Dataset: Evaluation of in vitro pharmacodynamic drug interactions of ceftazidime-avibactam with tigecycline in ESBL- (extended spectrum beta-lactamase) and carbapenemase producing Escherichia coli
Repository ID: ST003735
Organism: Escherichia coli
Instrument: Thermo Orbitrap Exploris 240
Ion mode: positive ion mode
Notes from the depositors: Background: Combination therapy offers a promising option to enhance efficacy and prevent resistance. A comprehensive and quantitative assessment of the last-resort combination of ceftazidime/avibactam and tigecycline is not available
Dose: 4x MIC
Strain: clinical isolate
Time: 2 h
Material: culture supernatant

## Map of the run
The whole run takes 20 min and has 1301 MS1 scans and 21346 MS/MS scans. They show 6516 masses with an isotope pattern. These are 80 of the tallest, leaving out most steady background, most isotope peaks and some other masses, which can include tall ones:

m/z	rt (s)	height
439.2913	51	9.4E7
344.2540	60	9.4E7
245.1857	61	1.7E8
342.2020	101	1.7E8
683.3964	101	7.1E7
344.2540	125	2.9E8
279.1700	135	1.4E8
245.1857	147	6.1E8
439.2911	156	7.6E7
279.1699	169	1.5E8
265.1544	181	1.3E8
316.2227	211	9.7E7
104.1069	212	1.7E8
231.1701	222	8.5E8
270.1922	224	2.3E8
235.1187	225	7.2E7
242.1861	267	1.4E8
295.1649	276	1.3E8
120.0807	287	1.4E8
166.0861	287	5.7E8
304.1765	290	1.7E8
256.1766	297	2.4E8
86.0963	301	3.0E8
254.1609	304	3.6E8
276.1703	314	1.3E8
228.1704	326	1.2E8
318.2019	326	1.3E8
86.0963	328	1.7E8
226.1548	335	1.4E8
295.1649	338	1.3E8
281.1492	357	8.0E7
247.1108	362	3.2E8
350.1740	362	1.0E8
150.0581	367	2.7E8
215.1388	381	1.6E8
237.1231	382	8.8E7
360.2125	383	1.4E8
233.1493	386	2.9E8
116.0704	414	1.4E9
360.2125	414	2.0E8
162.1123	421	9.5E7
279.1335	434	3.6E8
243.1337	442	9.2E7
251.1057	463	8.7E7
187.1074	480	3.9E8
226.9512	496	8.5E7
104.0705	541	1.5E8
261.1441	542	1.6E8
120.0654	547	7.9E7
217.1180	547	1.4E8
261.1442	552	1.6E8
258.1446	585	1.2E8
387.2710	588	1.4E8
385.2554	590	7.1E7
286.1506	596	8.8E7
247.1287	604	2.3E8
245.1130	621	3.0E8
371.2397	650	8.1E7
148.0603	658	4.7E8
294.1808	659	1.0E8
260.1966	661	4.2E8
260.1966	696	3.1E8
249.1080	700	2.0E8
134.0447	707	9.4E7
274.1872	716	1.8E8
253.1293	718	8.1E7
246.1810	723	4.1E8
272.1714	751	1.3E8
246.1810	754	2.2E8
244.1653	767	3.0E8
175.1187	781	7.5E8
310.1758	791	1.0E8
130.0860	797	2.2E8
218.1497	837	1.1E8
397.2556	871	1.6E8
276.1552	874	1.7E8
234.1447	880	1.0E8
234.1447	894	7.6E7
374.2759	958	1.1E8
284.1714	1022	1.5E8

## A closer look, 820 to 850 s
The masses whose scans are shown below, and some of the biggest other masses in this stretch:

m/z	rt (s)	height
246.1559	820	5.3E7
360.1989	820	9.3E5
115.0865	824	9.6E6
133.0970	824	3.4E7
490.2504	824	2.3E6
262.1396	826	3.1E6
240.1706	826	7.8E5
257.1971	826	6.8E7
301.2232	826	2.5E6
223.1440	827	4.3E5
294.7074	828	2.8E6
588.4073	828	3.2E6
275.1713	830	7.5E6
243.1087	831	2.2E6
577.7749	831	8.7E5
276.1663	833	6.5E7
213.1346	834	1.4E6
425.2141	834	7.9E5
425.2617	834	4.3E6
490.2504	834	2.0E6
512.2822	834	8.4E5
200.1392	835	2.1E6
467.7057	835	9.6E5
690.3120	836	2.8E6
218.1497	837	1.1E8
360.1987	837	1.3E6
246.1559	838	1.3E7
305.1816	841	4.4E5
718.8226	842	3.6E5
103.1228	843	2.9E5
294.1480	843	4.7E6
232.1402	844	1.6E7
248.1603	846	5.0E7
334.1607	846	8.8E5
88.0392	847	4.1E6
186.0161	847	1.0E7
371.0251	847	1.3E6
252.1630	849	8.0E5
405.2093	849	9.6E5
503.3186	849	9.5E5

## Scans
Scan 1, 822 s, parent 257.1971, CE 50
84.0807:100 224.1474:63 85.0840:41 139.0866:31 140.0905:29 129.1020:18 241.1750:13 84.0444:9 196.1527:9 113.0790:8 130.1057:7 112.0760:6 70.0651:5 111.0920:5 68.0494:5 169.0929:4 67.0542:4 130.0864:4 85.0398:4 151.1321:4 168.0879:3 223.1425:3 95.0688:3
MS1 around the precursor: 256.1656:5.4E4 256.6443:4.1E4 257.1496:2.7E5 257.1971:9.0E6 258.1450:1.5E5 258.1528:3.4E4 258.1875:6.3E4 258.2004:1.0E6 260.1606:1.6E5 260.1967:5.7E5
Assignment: Composition C12H25N4O2+; not identified further. A better scan would help confirm this.
Peak formulas, by exact mass:
139.0866 C7H11N2O+
130.0864 C6H12NO2+
129.1020 C6H13N2O+
112.0760 C6H10NO+
111.0920 C6H11N2+
84.0807 C5H10N+
84.0444 C4H6NO+
70.0651 C4H8N+
68.0494 C4H6N+
67.0542 C5H7+

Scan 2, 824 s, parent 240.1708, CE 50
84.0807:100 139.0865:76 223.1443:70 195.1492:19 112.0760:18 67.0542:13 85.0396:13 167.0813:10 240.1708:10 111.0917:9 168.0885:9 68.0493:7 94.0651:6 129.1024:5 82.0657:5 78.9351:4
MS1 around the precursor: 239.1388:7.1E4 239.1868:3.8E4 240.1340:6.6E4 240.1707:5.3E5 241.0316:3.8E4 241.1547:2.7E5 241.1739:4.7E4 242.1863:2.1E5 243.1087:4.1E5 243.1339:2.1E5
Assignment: Appears at about the same time as scan 1, and together they fit one molecule, C12H21N3O2, as [M+NH4]+ there and [M+H]+ here. So this ion is probably C12H22N3O2+.
Peak formulas, by exact mass:
240.1708 C12H22N3O2+ precursor
223.1443 C12H19N2O2+ (NH3 lost)
195.1492 C11H19N2O+ (CH3NO lost)
167.0813 C8H11N2O2+ (C4H11N lost)
139.0865 C7H11N2O+
129.1024 C6H13N2O+
112.0760 C6H10NO+
111.0917 C6H11N2+
94.0651 C6H8N+
85.0396 C3H5N2O+
84.0807 C5H10N+
82.0657 C5H8N+
68.0493 C4H6N+
67.0542 C5H7+

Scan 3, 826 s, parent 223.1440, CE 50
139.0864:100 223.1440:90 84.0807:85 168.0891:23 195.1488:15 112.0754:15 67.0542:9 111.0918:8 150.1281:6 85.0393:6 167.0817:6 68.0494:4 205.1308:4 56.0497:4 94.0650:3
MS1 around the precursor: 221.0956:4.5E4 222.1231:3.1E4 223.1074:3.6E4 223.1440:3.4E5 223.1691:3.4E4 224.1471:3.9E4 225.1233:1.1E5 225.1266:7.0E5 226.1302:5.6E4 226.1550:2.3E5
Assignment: Elutes with scan 1, and together they fit one molecule, C12H21N3O2, as [M+NH4]+ there and [M+H-NH3]+ here. That would make the ion C12H19N2O2+.
Peak formulas, by exact mass:
223.1440 C12H19N2O2+ precursor
195.1488 C11H19N2O+ (CO lost)
168.0891 C8H12N2O2+•
167.0817 C8H11N2O2+ (C4H8 lost)
150.1281 C10H16N+ (C2H3NO2 lost)
139.0864 C7H11N2O+ (C5H8O lost)
112.0754 C6H10NO+
111.0918 C6H11N2+
85.0393 C3H5N2O+
84.0807 C5H10N+
68.0494 C4H6N+
67.0542 C5H7+

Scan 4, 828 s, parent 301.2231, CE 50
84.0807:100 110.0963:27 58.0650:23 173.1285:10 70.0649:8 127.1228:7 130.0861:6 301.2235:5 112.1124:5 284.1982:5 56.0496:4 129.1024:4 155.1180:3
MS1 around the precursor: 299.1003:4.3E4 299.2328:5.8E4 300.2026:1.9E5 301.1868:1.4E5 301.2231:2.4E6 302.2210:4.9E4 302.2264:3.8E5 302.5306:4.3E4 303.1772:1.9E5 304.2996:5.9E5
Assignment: Ion C14H29N4O3+, likely [M+H]+ of C14H28N4O3; structure open. Likely class: Carboxylic acids and derivatives.
Peak formulas, by exact mass:
301.2235 C14H29N4O3+ precursor
173.1285 C8H17N2O2+
130.0861 C6H12NO2+
127.1228 C7H15N2+
112.1124 C7H14N+
110.0963 C7H12N+
84.0807 C5H10N+
70.0649 C4H8N+
58.0650 C3H8N+
56.0496 C3H6N+

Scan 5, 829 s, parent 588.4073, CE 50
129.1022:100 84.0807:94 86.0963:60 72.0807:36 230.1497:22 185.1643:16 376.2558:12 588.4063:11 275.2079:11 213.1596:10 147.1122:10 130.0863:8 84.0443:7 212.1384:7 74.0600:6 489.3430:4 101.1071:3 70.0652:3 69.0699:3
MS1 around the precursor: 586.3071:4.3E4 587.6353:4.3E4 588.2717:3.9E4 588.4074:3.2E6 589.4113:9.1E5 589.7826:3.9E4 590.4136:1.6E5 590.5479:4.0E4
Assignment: Ion C27H54N7O7+, likely [M+H]+ of C27H53N7O7; structure open. Likely class: Polypeptides.
Ranked candidates for C27H53N7O7 [M+H]+:
0.15 CCC(C)C(NC(=O)C(N)C(C)C)C(=O)NC(C(=O)NC(CCCCN)C(=O)NC(CCCCN)C(=O)O)C(C)O (in silico)
0.85 none of these
Peak formulas, by exact mass:
588.4063 C27H54N7O7+ precursor
376.2558 C16H34N5O5+
275.2079 C12H27N4O3+
230.1497 C10H20N3O3+
213.1596 C11H21N2O2+
212.1384 C10H18N3O2+
185.1643 C10H21N2O+
147.1122 C6H15N2O2+
130.0863 C6H12NO2+
129.1022 C6H13N2O+
86.0963 C5H12N+
84.0807 C5H10N+
84.0443 C4H6NO+
74.0600 C3H8NO+
72.0807 C4H10N+

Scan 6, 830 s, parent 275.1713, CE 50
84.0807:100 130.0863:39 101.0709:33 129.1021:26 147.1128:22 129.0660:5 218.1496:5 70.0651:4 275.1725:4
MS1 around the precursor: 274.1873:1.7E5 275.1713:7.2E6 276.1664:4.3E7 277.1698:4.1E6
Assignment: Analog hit: a known compound | NC(CCCCNC(=O)CCC(N)C(=O)O)C(=O)O | [M+H]+ | delta -0.9840 | +HN -O. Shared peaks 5, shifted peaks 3. Formula C11H22N4O4, [M+H]+. The formula is firmer than the structure.
Peak formulas, by exact mass:
275.1725 C11H23N4O4+ precursor
147.1128 C6H15N2O2+
130.0863 C6H12NO2+
129.1021 C6H13N2O+
129.0660 C5H9N2O2+
101.0709 C4H9N2O+
84.0807 C5H10N+
70.0651 C4H8N+

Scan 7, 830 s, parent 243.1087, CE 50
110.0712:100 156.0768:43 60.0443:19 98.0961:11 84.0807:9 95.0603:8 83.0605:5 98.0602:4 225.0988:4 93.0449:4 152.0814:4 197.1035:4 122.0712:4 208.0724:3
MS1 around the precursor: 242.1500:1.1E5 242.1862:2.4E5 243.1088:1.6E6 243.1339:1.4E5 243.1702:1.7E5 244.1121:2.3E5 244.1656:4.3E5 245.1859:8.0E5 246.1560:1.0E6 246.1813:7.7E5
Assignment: Ser-His, C9H14N4O4, [M+H]+, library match (level 2). SMILES C(=O)(O)C(Cc1cnc[nH]1)NC(=O)C(N)CO.
Peak formulas, by exact mass:
225.0988 C9H13N4O3+ (H2O lost)
208.0724 C9H10N3O3+ (H2O + NH3 lost)
197.1035 C8H13N4O2+ (CH2O2 lost)
156.0768 C6H10N3O2+ from *NC(Cc1cnc[nH]1)C(=O)O
152.0814 C7H10N3O+ (C2H5NO3 lost)
122.0712 C6H8N3+
110.0712 C5H8N3+ histidine immonium
95.0603 C5H7N2+
83.0605 C4H7N2+ from *Cc1cnc[nH]1
60.0443 C2H6NO+

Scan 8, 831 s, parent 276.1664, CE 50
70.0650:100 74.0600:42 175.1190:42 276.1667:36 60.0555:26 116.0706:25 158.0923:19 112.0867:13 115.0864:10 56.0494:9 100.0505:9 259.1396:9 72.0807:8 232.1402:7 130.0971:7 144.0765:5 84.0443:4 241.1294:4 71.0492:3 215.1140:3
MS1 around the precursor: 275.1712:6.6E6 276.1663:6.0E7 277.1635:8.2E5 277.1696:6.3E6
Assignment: Level 3: related to the [M+H]+ ion of Valylarginine, CC(C)C(N)C(=O)NC(CCCN=C(N)N)C(=O)O, with +O -CH2 (+1.9793 Da). (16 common, 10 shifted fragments) Formula C10H21N5O4, [M+H]+. The link is tentative.
Peak formulas, by exact mass:
276.1667 C10H22N5O4+ precursor
259.1396 C10H19N4O4+ (NH3 lost)
241.1294 C10H17N4O3+ (H2O + NH3 lost)
175.1190 C6H15N4O2+
158.0923 C6H12N3O2+
144.0765 C5H10N3O2+
130.0971 C5H12N3O+
116.0706 C5H10NO2+
115.0864 C5H11N2O+
112.0867 C5H10N3+
74.0600 C3H8NO+
72.0807 C4H10N+
70.0650 C4H8N+

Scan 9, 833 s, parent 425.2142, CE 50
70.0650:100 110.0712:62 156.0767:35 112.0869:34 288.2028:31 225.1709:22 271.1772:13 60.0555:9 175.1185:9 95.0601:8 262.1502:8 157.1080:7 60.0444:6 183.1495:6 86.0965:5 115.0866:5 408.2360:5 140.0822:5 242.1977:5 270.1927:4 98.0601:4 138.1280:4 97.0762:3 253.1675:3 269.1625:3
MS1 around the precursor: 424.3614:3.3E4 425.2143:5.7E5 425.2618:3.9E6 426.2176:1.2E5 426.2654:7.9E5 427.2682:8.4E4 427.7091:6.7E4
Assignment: Ion C18H29N6O6+, likely [M+H]+ of C18H28N6O6; structure open.
Peak formulas, by exact mass:
288.2028 C12H26N5O3+
271.1772 C12H23N4O3+
262.1502 C9H20N5O4+
242.1977 C11H24N5O+
225.1709 C11H21N4O+
183.1495 C10H19N2O+
175.1185 C6H15N4O2+
157.1080 C6H13N4O+
156.0767 C6H10N3O2+
140.0822 C6H10N3O+
115.0866 C5H11N2O+
112.0869 C5H10N3+
110.0712 C5H8N3+
95.0601 C5H7N2+
86.0965 C5H12N+
70.0650 C4H8N+
60.0444 C2H6NO+

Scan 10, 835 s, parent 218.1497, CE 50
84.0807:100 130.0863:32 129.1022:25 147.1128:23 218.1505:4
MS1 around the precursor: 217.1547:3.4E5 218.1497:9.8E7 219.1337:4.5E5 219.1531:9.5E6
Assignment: Composition C9H20N3O3+; not identified further. Likely class: Carboxylic acids and derivatives.
Peak formulas, by exact mass:
218.1505 C9H20N3O3+ precursor
147.1128 C6H15N2O2+ (C3H5NO lost)
130.0863 C6H12NO2+ (C3H8N2O lost)
129.1022 C6H13N2O+ (C3H7NO2 lost)
84.0807 C5H10N+

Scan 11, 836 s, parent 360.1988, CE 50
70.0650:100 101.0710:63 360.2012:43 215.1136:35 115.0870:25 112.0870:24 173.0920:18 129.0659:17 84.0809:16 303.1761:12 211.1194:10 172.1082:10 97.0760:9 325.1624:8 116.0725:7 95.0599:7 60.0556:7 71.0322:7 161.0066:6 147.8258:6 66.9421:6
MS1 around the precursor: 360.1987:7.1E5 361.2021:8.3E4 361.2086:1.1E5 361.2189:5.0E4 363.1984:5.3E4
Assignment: Ion C13H26N7O5+, likely [M+H]+ of C13H25N7O5; structure open.
Peak formulas, by exact mass:
360.2012 C13H26N7O5+ precursor
325.1624 C13H21N6O4+ (H2O + NH3 lost)
215.1136 C8H15N4O3+
211.1194 C9H15N4O2+
173.0920 C7H13N2O3+
172.1082 C7H14N3O2+
129.0659 C5H9N2O2+
115.0870 C5H11N2O+
112.0870 C5H10N3+
101.0710 C4H9N2O+
97.0760 C5H9N2+
95.0599 C5H7N2+
84.0809 C5H10N+
70.0650 C4H8N+

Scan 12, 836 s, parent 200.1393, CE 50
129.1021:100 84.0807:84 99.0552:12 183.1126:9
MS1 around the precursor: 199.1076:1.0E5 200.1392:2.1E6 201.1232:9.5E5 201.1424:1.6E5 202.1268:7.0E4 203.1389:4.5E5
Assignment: Composition C9H18N3O2+; not identified further.
Peak formulas, by exact mass:
183.1126 C9H15N2O2+ (NH3 lost)
129.1021 C6H13N2O+ (C3H5NO lost)
99.0552 C4H7N2O+
84.0807 C5H10N+

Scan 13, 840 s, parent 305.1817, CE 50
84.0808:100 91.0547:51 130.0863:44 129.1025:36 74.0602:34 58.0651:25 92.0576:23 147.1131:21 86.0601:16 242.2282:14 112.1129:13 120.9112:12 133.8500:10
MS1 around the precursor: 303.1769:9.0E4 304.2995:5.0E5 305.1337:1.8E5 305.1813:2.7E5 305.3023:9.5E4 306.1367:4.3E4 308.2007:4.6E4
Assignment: Ion C12H25N4O5+, likely [M+H]+ of C12H24N4O5; structure open. Likely class: Polypeptides.
Ranked candidates for C12H24N4O5 [M+H]+:
0.43 glycylthreonyllysine, CC(O)C(NC(=O)CN)C(=O)NC(CCCCN)C(=O)O
0.06 threonylglycyllysine, CC(O)C(N)C(=O)NCC(=O)NC(CCCCN)C(=O)O
0.51 none of these
Peak formulas, by exact mass:
147.1131 C6H15N2O2+
130.0863 C6H12NO2+
129.1025 C6H13N2O+
112.1129 C7H14N+
91.0547 C7H7+
86.0601 C4H8NO+
84.0808 C5H10N+
74.0602 C3H8NO+
58.0651 C3H8N+

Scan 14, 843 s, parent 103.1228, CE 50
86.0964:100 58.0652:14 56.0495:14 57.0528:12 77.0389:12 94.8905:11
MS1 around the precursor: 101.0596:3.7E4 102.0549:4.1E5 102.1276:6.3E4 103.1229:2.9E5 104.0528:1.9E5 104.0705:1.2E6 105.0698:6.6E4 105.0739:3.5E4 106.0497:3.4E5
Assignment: Ion C5H15N2+, likely [M+H]+ of C5H14N2; structure open. Likely class: Organonitrogen compounds.
Ranked candidates for C5H14N2 [M+H]+:
0.12 Dimethylaminopropylamine, CN(C)CCCN
0.05 Cadaverine, NCCCCCN
0.04 N'-ethylpropane-1,3-diamine, CCNCCCN
0.79 none of these
Peak formulas, by exact mass:
86.0964 C5H12N+ (NH3 lost)
58.0652 C3H8N+ (C2H7N lost)
56.0495 C3H6N+

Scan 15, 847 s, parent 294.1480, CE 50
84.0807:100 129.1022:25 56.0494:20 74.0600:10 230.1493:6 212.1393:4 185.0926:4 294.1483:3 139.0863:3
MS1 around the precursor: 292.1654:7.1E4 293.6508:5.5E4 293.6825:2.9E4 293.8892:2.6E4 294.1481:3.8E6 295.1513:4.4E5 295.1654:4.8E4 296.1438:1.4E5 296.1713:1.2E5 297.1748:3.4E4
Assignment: Ion C11H24N3O4S+, likely [M+H]+ of C11H23N3O4S; structure open. Likely class: Carboxylic acids and derivatives.
Ranked candidates for C11H23N3O4S [M+H]+:
0.25 2-(2,6-diaminohexanoylamino)-4-methylsulfinylbutanoic acid, CS(=O)CCC(NC(=O)C(N)CCCCN)C(=O)O
0.06 CS(=O)CCC(N)C(=O)NC(CCCCN)C(=O)O (in silico)
0.69 none of these
Peak formulas, by exact mass:
294.1483 C11H24N3O4S+ precursor
230.1493 C10H20N3O3+ (CH4OS lost)
212.1393 C10H18N3O2+
129.1022 C6H13N2O+
84.0807 C5H10N+
74.0600 C3H8NO+
56.0494 C3H6N+

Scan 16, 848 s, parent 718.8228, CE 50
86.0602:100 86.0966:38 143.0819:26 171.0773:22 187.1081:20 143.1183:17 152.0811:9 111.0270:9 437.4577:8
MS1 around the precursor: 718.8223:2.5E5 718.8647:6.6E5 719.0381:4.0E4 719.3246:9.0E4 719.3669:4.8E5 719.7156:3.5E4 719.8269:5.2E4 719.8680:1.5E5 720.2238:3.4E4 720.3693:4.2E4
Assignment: Fragments with one fitting formula: 86.0966 C5H12N+, 86.0602 C4H8NO+. Often a marker: 86.0966 (leucine or isoleucine immonium); isomers are possible. The spectrum may be mixed.

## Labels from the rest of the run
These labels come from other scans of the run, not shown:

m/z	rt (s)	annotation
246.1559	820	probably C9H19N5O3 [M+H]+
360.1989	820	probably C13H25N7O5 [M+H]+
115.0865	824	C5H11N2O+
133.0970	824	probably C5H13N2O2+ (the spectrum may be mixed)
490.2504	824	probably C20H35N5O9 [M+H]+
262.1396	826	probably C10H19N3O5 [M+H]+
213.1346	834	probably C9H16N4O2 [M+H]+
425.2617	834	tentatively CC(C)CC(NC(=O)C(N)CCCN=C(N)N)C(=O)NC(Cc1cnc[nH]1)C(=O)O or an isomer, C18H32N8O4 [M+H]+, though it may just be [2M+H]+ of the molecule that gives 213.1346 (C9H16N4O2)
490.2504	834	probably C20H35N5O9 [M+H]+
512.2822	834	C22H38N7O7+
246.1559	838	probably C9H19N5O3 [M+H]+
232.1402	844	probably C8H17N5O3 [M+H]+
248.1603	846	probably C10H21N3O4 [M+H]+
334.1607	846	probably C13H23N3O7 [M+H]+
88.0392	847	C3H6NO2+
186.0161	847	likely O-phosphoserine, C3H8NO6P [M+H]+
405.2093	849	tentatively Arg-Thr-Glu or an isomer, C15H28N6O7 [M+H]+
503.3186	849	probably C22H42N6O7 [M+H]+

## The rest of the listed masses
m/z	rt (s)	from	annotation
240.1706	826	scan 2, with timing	probably [M+H]+ of the molecule that gives 257.1971 (C12H21N3O2)
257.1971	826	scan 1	probably C12H25N4O2+, which with 240.1706 and 223.1440 fits [M+NH4]+ of C12H21N3O2
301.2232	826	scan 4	probably C14H28N4O3 [M+H]+
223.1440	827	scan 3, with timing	probably [M+H-NH3]+ of the molecule that gives 257.1971 (C12H21N3O2)
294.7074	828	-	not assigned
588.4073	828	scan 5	probably C27H53N7O7 [M+H]+
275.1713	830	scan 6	probably C11H22N4O4 [M+H]+
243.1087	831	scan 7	putatively Ser-His, C9H14N4O4 [M+H]+
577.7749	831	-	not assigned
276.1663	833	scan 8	probably C10H21N5O4 [M+H]+
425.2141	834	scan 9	probably C18H28N6O6 [M+H]+
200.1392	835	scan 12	C9H18N3O2+
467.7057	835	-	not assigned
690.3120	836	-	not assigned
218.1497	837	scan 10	C9H20N3O3+
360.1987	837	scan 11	probably C13H25N7O5 [M+H]+
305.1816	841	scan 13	probably C12H24N4O5 [M+H]+
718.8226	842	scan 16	not assigned
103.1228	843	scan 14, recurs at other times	probably C5H14N2 [M+H]+ (perhaps background, or a peak's tail)
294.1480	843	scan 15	probably C11H23N3O4S [M+H]+
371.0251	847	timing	probably [2M+H]+ of the molecule that gives 186.0161 (likely O-phosphoserine)
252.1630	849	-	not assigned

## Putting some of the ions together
- At 826 s, 3 masses probably come from one molecule, C12H21N3O2: 257.1971 [M+NH4]+, 240.1706 [M+H]+ and 223.1440 [M+H-NH3]+.
- At 847 s, 2 masses probably come from one molecule, likely O-phosphoserine (C3H8NO6P): 186.0161 [M+H]+ and 371.0251 [2M+H]+.